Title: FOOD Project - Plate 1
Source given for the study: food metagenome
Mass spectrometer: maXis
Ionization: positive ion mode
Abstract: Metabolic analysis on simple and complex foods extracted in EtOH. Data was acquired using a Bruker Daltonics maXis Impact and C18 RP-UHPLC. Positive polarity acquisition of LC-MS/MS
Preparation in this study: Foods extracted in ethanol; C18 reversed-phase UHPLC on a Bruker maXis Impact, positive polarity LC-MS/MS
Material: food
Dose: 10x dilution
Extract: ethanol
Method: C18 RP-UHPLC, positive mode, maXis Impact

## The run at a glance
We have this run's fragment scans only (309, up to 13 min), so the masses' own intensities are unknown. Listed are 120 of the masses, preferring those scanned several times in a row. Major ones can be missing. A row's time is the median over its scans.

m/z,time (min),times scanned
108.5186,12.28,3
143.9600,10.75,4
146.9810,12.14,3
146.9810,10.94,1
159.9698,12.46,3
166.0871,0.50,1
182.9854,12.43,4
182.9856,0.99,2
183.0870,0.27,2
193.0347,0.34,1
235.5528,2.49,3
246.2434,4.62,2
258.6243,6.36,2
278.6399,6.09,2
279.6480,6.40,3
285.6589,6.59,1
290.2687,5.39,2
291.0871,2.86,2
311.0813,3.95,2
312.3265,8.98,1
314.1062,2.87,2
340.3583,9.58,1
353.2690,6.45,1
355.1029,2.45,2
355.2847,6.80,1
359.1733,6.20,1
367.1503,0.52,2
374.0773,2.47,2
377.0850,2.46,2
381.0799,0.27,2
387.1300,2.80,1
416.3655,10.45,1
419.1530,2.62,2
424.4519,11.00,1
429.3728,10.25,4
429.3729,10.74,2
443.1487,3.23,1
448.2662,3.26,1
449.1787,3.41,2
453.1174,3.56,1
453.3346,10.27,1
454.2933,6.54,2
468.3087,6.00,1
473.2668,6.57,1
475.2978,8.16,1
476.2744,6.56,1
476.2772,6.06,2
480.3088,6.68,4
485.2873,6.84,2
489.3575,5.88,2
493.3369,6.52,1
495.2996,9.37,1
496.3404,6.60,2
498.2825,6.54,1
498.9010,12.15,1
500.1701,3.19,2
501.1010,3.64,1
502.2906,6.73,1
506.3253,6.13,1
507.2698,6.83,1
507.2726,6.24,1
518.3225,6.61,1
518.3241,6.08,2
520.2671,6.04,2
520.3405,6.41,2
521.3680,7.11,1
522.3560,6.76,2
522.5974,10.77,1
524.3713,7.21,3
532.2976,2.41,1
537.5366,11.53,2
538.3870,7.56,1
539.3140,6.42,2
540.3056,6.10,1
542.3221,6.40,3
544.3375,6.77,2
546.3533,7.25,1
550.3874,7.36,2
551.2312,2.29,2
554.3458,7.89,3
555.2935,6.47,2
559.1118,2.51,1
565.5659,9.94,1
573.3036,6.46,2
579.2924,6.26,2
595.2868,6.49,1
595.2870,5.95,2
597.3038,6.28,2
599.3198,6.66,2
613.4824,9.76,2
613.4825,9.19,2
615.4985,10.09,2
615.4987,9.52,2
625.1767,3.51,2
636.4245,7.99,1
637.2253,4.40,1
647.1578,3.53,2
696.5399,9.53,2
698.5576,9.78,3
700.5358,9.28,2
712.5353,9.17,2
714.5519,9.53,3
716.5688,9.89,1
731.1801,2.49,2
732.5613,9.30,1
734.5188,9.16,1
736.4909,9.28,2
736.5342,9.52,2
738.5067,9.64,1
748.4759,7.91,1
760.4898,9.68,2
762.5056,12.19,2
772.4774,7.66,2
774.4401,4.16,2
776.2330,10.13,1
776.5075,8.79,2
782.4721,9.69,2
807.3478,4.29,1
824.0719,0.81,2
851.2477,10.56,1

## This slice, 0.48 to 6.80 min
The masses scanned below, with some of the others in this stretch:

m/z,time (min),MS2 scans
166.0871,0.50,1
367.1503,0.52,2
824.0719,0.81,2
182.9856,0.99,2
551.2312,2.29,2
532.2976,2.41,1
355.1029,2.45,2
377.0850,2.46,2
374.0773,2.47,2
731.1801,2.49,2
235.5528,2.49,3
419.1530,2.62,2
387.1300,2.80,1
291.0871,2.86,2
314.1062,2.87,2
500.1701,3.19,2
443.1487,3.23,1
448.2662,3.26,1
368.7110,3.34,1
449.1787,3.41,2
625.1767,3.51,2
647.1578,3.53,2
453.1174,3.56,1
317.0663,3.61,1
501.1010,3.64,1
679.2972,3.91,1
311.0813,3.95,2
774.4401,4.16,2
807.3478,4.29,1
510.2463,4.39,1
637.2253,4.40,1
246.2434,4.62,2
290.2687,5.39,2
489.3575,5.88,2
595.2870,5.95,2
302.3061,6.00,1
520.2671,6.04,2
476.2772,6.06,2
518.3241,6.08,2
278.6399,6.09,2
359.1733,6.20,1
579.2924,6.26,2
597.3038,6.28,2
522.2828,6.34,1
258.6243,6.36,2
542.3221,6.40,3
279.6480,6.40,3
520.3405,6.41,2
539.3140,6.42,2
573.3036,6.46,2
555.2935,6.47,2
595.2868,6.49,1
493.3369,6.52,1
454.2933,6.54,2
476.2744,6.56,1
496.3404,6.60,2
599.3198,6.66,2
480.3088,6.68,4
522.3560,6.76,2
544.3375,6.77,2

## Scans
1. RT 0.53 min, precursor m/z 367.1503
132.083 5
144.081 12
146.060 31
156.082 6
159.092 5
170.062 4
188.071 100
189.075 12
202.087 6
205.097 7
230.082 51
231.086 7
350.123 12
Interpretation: Likely formula C17H22N2O7 ([M+H]+, ion C17H23N2O7+).
Fragment ions: 132.083: C9H10N+; 144.081: C10H10N+; 146.060: C9H8NO+; 156.082: C11H10N+; 159.092: C10H11N2+; 170.062: C11H8NO+; 188.071: C11H10NO2+; 202.087: C12H12NO2+; 230.082: C13H12NO3+
Candidates for C17H22N2O7 [M+H]+, with the chance of each: Tryptophan 2-C-mannoside, NC(Cc1c(C2OC(CO)C(O)C(O)C2O)[nH]c2ccccc12)C(=O)O 29%; 1-beta-D-Glucopyranosyl-L-tryptophan, NC(Cc1cn(C2OC(CO)C(O)C(O)C2O)c2ccccc12)C(=O)O 9%; NC(Cc1c[nH]c2ccccc12)C(=O)OC1C(O)OC(CO)C(O)C1O 4%; other 58%

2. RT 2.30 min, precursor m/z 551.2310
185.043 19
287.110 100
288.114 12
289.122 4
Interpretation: Best ion formula, uncertain: C22H40NaO14+.

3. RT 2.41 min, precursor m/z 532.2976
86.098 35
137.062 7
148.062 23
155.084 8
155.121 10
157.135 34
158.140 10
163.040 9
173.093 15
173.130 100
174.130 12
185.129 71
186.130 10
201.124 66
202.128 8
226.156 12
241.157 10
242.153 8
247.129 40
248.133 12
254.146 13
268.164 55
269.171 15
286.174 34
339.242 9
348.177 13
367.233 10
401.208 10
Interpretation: Best ion formula, uncertain: C23H42N5O9+.
Fragment ions: 86.098: C5H12N+; 148.062: C5H10NO4+; 157.135: C8H17N2O+; 163.040: C9H7O3+; 173.093: C7H13N2O3+; 173.130: C8H17N2O2+; 201.124: C9H17N2O3+; 226.156: C11H20N3O2+; 241.157: C12H21N2O3+; 268.164: C8H22N5O5+; 286.174: C8H24N5O6+; 339.242: C17H31N4O3+
Candidates for C23H41N5O9 [M+H]+, with the chance of each: CCC(C)C(NC(=O)C(N)CO)C(=O)NC(C)(C)C(=O)NC(CC(C)C)C(=O)NC(CC(=O)O)C(=O)O 7%; CCC(C)C(N)C(=O)NC(C)C(=O)NC(C(=O)NC(C(=O)NC(CC(=O)O)C(=O)OC)C(C)C)C(C)O (in silico) 5%; other 88%

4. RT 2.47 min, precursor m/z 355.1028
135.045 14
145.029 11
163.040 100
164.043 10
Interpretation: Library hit: Chlorogenic Acid; C16H18O9; [M+H]+; OC1(C(=O)O)CC(O)C(O)C(OC(=O)C=Cc2ccc(O)c(O)c2)C1. Ambiguous: Cryptochlorogenic acid (O=C(C=Cc1ccc(O)c(O)c1)OC1C(O)CC(O)(C(=O)O)CC1O) fits too. Class: Organic oxygen compounds / Organooxygen compounds.
Fragment ions: 135.045: C8H7O2+; 145.029: C9H5O2+; 163.040: C9H7O3+

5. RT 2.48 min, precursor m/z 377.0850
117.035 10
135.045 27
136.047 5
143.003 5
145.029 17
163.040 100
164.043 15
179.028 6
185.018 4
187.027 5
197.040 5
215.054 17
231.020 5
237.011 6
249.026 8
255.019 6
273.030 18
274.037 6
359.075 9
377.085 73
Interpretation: Appears at about the same time as scan 4, and the two masses fit one molecule, C16H18O9, as [M+H]+ there and [M+Na]+ here. [M+Na]+ of C16H18O9; best candidate, uncertain: Chlorogenic Acid, O=C(C=Cc1ccc(O)c(O)c1)OC1CC(O)(C(=O)O)CC(O)C1O.
Fragment ions: 135.045: C8H7O2+; 145.029: C9H5O2+; 163.040: C9H7O3+; 215.054: C7H12NaO6+; 249.026: C8H9O9+; 359.075: C16H16NaO8+ (H2O lost); 377.085: C16H18NaO9+ (precursor)
Candidates for C16H18O9 [M+Na]+, with the chance of each: Chlorogenic Acid, O=C(C=Cc1ccc(O)c(O)c1)OC1CC(O)(C(=O)O)CC(O)C1O 54%; Cryptochlorogenic acid, O=C(C=Cc1ccc(O)c(O)c1)OC1C(O)CC(O)(C(=O)O)CC1O 13%; 1-Caffeoylquinic acid, O=C(C=Cc1ccc(O)c(O)c1)OC1(C(=O)O)CC(O)C(O)C(O)C1 5%; other 28%

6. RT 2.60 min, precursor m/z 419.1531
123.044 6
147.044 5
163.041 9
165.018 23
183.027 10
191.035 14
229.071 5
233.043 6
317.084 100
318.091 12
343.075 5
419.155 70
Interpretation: The ion is C16H28NaO11+. This scan alone may not settle the call.

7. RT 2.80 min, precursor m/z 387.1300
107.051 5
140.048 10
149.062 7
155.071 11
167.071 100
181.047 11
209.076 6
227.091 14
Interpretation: Best ion formula, uncertain: C17H23O10+.
Fragment ions: 107.051: C7H7O+; 155.071: C8H11O3+; 167.071: C9H11O3+

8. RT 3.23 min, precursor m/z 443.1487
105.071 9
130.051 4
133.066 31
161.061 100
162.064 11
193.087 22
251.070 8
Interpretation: Likely formula C19H26N2O8S ([M+H]+, ion C19H27N2O8S+). Likely class: Carboxylic acids and derivatives.
Fragment ions: 105.071: C8H9+; 130.051: C5H8NO3+; 133.066: C9H9O+; 161.061: C10H9O2+; 193.087: C11H13O3+; 251.070: C8H15N2O5S+
Candidates for C19H26N2O8S [M+H]+, with the chance of each: N-gamma-glutamyl-S-sinapyl-cysteine, COc1cc(C=CCSCC(NC(=O)CCC(N)C(=O)O)C(=O)O)cc(OC)c1O 27%; other 73%

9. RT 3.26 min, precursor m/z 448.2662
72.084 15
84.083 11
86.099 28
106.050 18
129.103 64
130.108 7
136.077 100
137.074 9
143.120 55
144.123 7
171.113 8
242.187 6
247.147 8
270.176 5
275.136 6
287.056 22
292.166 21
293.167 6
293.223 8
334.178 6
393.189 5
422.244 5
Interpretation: By mass alone: 136.077 C8H10NO+, 129.103 C6H13N2O+, 106.050 C3H8NO3+. Often a marker: 136.077 (tyrosine immonium); isomers are possible. No formula scored well. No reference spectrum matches.

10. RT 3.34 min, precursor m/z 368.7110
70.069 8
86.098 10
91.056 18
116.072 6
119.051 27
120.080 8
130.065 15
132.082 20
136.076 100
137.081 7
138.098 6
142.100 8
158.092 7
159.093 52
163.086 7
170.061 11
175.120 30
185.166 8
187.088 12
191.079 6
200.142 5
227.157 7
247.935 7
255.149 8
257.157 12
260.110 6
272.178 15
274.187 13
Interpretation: By mass alone: 159.093 C10H11N2+, 132.082 C9H10N+, 116.072 C5H10NO2+. Often a marker: 159.093 (tryptophan immonium); isomers are possible. No formula scored well. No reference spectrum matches.

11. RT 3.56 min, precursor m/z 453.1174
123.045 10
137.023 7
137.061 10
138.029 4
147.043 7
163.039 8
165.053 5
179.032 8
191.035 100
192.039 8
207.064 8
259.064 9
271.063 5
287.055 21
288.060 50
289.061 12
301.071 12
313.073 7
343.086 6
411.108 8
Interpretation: [M+H]+ of C24H20O9; best candidate, uncertain: Cinchonain-Ib, O=C1CC(c2ccc(O)c(O)c2)c2c(cc(O)c3c2OC(c2ccc(O)c(O)c2)C(O)C3)O1. Likely class: Flavonoids.
Fragment ions: 123.045: C7H7O2+; 137.061: C8H9O2+; 163.039: C9H7O3+; 191.035: C10H7O4+; 271.063: C15H11O5+; 287.055: C15H11O6+; 301.071: C16H13O6+; 313.073: C17H13O6+; 411.108: C22H19O8+ (C2H2O lost)
Candidates for C24H20O9 [M+H]+, with the chance of each: Cinchonain-Ib, O=C1CC(c2ccc(O)c(O)c2)c2c(cc(O)c3c2OC(c2ccc(O)c(O)c2)C(O)C3)O1 63%; cinchonain Id, O=C1CC(c2ccc(O)c(O)c2)c2c(O)cc3c(c2O1)CC(O)C(c1ccc(O)c(O)c1)O3 5%; O=C1CC(c2ccc(O)c(O)c2)c2c(cc3c(c2O)CC(O)C(c2ccc(O)c(O)c2)O3)O1 4%; other 28%

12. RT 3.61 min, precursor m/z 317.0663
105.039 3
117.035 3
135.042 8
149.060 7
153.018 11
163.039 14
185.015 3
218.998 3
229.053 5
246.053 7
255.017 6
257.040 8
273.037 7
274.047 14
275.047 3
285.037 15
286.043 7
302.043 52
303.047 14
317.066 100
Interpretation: Best ion formula, uncertain: C16H13O7+. This spectrum alone may not be enough to confirm it.

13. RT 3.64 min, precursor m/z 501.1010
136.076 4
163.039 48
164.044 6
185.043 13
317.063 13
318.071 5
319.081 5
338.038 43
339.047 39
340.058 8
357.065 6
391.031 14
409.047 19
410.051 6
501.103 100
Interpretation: The ion is C22H22NaO12+. Another ion of the same compound would help confirm this.

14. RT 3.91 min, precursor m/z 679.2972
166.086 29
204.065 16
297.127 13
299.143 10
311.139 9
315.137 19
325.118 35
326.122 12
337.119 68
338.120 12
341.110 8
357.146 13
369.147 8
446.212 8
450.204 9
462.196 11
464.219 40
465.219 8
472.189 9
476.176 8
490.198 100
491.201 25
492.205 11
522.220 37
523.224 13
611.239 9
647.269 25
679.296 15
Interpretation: [M+H]+ of C35H42N4O10; best candidate, uncertain: Hv-NCC-1, COC(=O)C1C(=O)c2c([nH]c(Cc3[nH]c(C=O)c(C)c3CCO)c2C)C1c1[nH]c(CC2NC(=O)C(C(O)CO)=C2C)c(C)c1CCC(=O)O. Likely class: Tetrapyrroles and derivatives.
Fragment ions: 166.086: C7H10N4O+•; 204.065: C9H8N4O2+•; 297.127: C20H15N3+•; 311.139: C18H19N2O3+; 315.137: C17H19N2O4+; 325.118: C15H19NO7+•; 337.119: C19H17N2O4+; 357.146: C19H21N2O5+; 369.147: C20H21N2O5+; 450.204: C25H28N3O5+; 462.196: C27H28NO6+; 464.219: C26H30N3O5+; 465.219: C30H29N2O3+; 472.189: C27H26N3O5+; 476.176: C27H26NO7+; 522.220: C32H30N2O5+•; 611.239: C30H35N4O10+ (C5H8 lost); 679.296: C35H43N4O10+ (precursor)
Candidates for C35H42N4O10 [M+H]+, with the chance of each: Hv-NCC-1, COC(=O)C1C(=O)c2c([nH]c(Cc3[nH]c(C=O)c(C)c3CCO)c2C)C1c1[nH]c(CC2NC(=O)C(C(O)CO)=C2C)c(C)c1CCC(=O)O 68%; other 32%

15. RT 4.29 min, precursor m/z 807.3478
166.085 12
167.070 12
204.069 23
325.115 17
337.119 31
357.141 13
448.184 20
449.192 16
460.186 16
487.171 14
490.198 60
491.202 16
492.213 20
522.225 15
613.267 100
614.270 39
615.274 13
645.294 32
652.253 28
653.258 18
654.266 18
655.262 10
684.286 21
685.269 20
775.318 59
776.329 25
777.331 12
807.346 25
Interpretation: [M+H]+ of C41H50N4O13; a weak lead is C=CC1=C(C)C(Cc2[nH]c(C3c4[nH]c(Cc5[nH]c(C=O)c(C)c5CCOC5OC(CO)C(O)C(O)C5O)c(C)c4C(=O)C3C(=O)OC)c(CCC(=O)O)c2C)NC1=O or something close to it. Likely class: Tetrapyrroles and derivatives.
Fragment ions: 167.070: C7H9N3O2+•; 204.069: C14H8N2+•; 337.119: C19H17N2O4+; 448.184: C19H30NO11+; 449.192: C17H29N4O10+; 460.186: C20H30NO11+; 487.171: C19H27N4O11+; 490.198: C24H30N2O9+•; 522.225: C28H32N3O7+; 652.253: C33H38N3O11+; 655.262: C32H39N4O11+; 684.286: C39H42NO10+; 685.269: C39H41O11+; 776.329: C40H48N4O12+•; 807.346: C41H51N4O13+ (precursor)

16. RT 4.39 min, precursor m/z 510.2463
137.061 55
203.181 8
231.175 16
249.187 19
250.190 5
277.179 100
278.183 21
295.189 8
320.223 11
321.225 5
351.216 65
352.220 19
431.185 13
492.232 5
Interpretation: Formula candidates: C25H40N3O4S2+, score 0.30. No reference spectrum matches.

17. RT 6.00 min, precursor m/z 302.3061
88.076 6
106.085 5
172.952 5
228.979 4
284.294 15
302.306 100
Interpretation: Likely formula C18H39NO2 ([M+H]+, ion C18H40NO2+).

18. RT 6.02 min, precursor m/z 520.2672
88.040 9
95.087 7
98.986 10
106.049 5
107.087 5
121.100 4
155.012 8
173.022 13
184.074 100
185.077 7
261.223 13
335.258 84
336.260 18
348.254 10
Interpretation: Probably LPS 18:3, C24H42NO9P, as [M+H]+.
Fragment ions: 88.040: C3H6NO2+; 95.087: C7H11+; 107.087: C8H11+; 155.012: C3H8O5P+; 173.022: C3H10O6P+; 184.074: C5H15NO4P+; 261.223: C18H29O+; 348.254: C21H34NO3+

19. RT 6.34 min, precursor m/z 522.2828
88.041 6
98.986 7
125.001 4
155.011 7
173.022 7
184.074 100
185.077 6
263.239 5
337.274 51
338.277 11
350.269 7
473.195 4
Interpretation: Tentatively the lipid LPS 18:2 (C24H44NO9P, [M+H]+).
Fragment ions: 98.986: H4O4P+; 125.001: C2H6O4P+; 155.011: C3H8O5P+; 173.022: C3H10O6P+; 184.074: C5H15NO4P+; 263.239: C18H31O+; 337.274: C21H37O3+

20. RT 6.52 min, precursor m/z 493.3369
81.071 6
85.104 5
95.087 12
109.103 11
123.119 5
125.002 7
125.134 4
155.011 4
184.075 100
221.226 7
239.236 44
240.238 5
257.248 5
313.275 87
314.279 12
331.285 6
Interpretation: Mass differences fit C6H12O6 to 313.275. By mass alone: 81.071 C6H9+. No formula scored well. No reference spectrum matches.

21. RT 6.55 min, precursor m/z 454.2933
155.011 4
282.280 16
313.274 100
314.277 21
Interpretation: LPE 16:0, C21H44NO7P, [M+H]+; lysophosphatidylethanolamine by its class-specific fragments.
Fragment ions: 155.011: C3H8O5P+; 282.280: C18H36NO+; 313.274: C19H37O3+

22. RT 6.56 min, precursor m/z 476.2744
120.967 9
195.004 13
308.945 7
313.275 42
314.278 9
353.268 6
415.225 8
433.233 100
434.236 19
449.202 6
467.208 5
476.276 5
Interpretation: Appears at about the same time as scan 21, and together they fit one molecule, C21H44NO7P, as [M+H]+ there and [M+Na]+ here. Tentatively the lipid LPE 16:0 (C21H44NO7P, [M+Na]+).

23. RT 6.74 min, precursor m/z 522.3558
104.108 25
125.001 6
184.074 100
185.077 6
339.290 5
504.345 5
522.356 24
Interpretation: Fragments are those of a lysophosphatidylcholine. Mass fits LPC 18:1, C26H52NO7P, as [M+H]+.
Fragment ions: 104.108: C5H14NO+; 125.001: C2H6O4P+; 184.074: C5H15NO4P+; 339.290: C21H39O3+; 504.345: C26H51NO6P+ (H2O lost); 522.356: C26H53NO7P+ (precursor)

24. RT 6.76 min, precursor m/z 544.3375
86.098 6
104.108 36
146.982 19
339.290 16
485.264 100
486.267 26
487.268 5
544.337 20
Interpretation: Comes out with scan 23, and the two masses fit one molecule, C26H52NO7P, as [M+H]+ there and [M+Na]+ here. The ion is then C26H52NNaO7P+.

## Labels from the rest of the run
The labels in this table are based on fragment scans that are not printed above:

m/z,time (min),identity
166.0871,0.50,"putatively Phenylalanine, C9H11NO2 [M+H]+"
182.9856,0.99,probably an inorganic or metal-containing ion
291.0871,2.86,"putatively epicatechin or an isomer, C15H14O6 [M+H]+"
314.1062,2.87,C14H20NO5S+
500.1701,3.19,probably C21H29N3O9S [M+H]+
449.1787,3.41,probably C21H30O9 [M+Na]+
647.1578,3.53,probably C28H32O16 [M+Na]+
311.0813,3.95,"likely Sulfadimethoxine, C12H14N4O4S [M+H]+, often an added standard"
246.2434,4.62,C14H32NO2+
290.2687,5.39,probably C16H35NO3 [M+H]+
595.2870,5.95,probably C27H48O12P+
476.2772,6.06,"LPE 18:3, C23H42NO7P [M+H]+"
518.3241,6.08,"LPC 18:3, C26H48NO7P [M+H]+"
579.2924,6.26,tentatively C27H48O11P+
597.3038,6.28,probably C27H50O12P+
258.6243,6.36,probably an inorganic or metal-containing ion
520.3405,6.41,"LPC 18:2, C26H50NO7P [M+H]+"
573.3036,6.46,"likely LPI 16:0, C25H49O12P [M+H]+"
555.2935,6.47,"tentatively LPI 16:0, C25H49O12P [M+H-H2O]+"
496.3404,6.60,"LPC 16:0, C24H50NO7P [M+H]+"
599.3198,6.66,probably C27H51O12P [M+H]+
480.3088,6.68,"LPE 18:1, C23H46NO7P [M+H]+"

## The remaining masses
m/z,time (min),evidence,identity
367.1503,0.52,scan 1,probably C17H22N2O7 [M+H]+
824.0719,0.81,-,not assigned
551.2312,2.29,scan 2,tentatively C22H40NaO14+
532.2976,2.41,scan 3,tentatively C23H42N5O9+
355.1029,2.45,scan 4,"putatively Chlorogenic Acid or an isomer, C16H18O9 [M+H]+"
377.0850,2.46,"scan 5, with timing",probably [M+Na]+ of the molecule that gives 355.1029 (putatively Chlorogenic Acid or an isomer)
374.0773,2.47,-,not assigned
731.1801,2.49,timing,probably [2M+Na]+ of the molecule that gives 355.1029 (putatively Chlorogenic Acid or an isomer)
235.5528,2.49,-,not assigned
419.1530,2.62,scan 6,probably C16H28NaO11+
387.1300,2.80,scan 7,tentatively C17H23O10+
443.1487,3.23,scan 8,probably C19H26N2O8S [M+H]+
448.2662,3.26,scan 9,not assigned
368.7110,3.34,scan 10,not assigned
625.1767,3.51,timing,probably [M+H]+ of the molecule that gives 647.1578 (C28H32O16)
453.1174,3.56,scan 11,"tentatively Cinchonain-Ib, C24H20O9 [M+H]+"
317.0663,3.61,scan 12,tentatively C16H13O7+
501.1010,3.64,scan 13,probably C22H22NaO12+
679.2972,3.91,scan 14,"tentatively Hv-NCC-1, C35H42N4O10 [M+H]+"
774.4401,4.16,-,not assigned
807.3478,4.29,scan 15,"tentatively C=CC1=C(C)C(Cc2[nH]c(C3c4[nH]c(Cc5[nH]c(C=O)c(C)c5CCOC5OC(CO)C(O)C(O)C5O)c(C)c4C(=O)C3C(=O)OC)c(CCC(=O)O)c2C)NC1=O or an isomer, C41H50N4O13 [M+H]+"
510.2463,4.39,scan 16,not assigned
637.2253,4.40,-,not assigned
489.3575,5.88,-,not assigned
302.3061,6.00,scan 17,probably C18H39NO2 [M+H]+
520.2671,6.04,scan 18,"likely LPS 18:3, C24H42NO9P [M+H]+"
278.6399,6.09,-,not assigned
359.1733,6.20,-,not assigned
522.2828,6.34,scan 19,"tentatively LPS 18:2, C24H44NO9P [M+H]+"
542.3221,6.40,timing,probably [M+Na]+ of the molecule that gives 520.3405 (LPC 18:2)
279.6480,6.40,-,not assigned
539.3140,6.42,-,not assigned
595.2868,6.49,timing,probably [M+Na]+ of the molecule that gives 573.3036 (likely LPI 16:0)
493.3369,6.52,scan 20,not assigned
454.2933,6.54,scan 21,"LPE 16:0, C21H44NO7P [M+H]+"
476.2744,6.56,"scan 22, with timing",probably [M+Na]+ of the molecule that gives 454.2933 (LPE 16:0)
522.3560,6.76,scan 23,"LPC 18:1, C26H52NO7P [M+H]+"
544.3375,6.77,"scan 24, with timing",probably [M+Na]+ of the molecule that gives 522.3560 (LPC 18:1)

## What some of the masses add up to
- At 2.45 min, 3 masses probably come from one molecule, putatively Chlorogenic Acid or an isomer (C16H18O9): 355.1029 [M+H]+, 377.0850 [M+Na]+ and 731.1801 [2M+Na]+.
- At 3.53 min, 2 masses probably come from one molecule, C28H32O16: 647.1578 [M+Na]+ and 625.1767 [M+H]+.
- At 6.41 min, 2 masses probably come from one molecule, LPC 18:2 (C26H50NO7P): 520.3405 [M+H]+ and 542.3221 [M+Na]+.
- At 6.46 min, 2 masses probably come from one molecule, likely LPI 16:0 (C25H49O12P): 573.3036 [M+H]+ and 595.2868 [M+Na]+.
- At 6.54 min, 2 masses probably come from one molecule, LPE 16:0 (C21H44NO7P): 454.2933 [M+H]+ and 476.2744 [M+Na]+.
- At 6.76 min, 2 masses probably come from one molecule, LPC 18:1 (C26H52NO7P): 522.3560 [M+H]+ and 544.3375 [M+Na]+.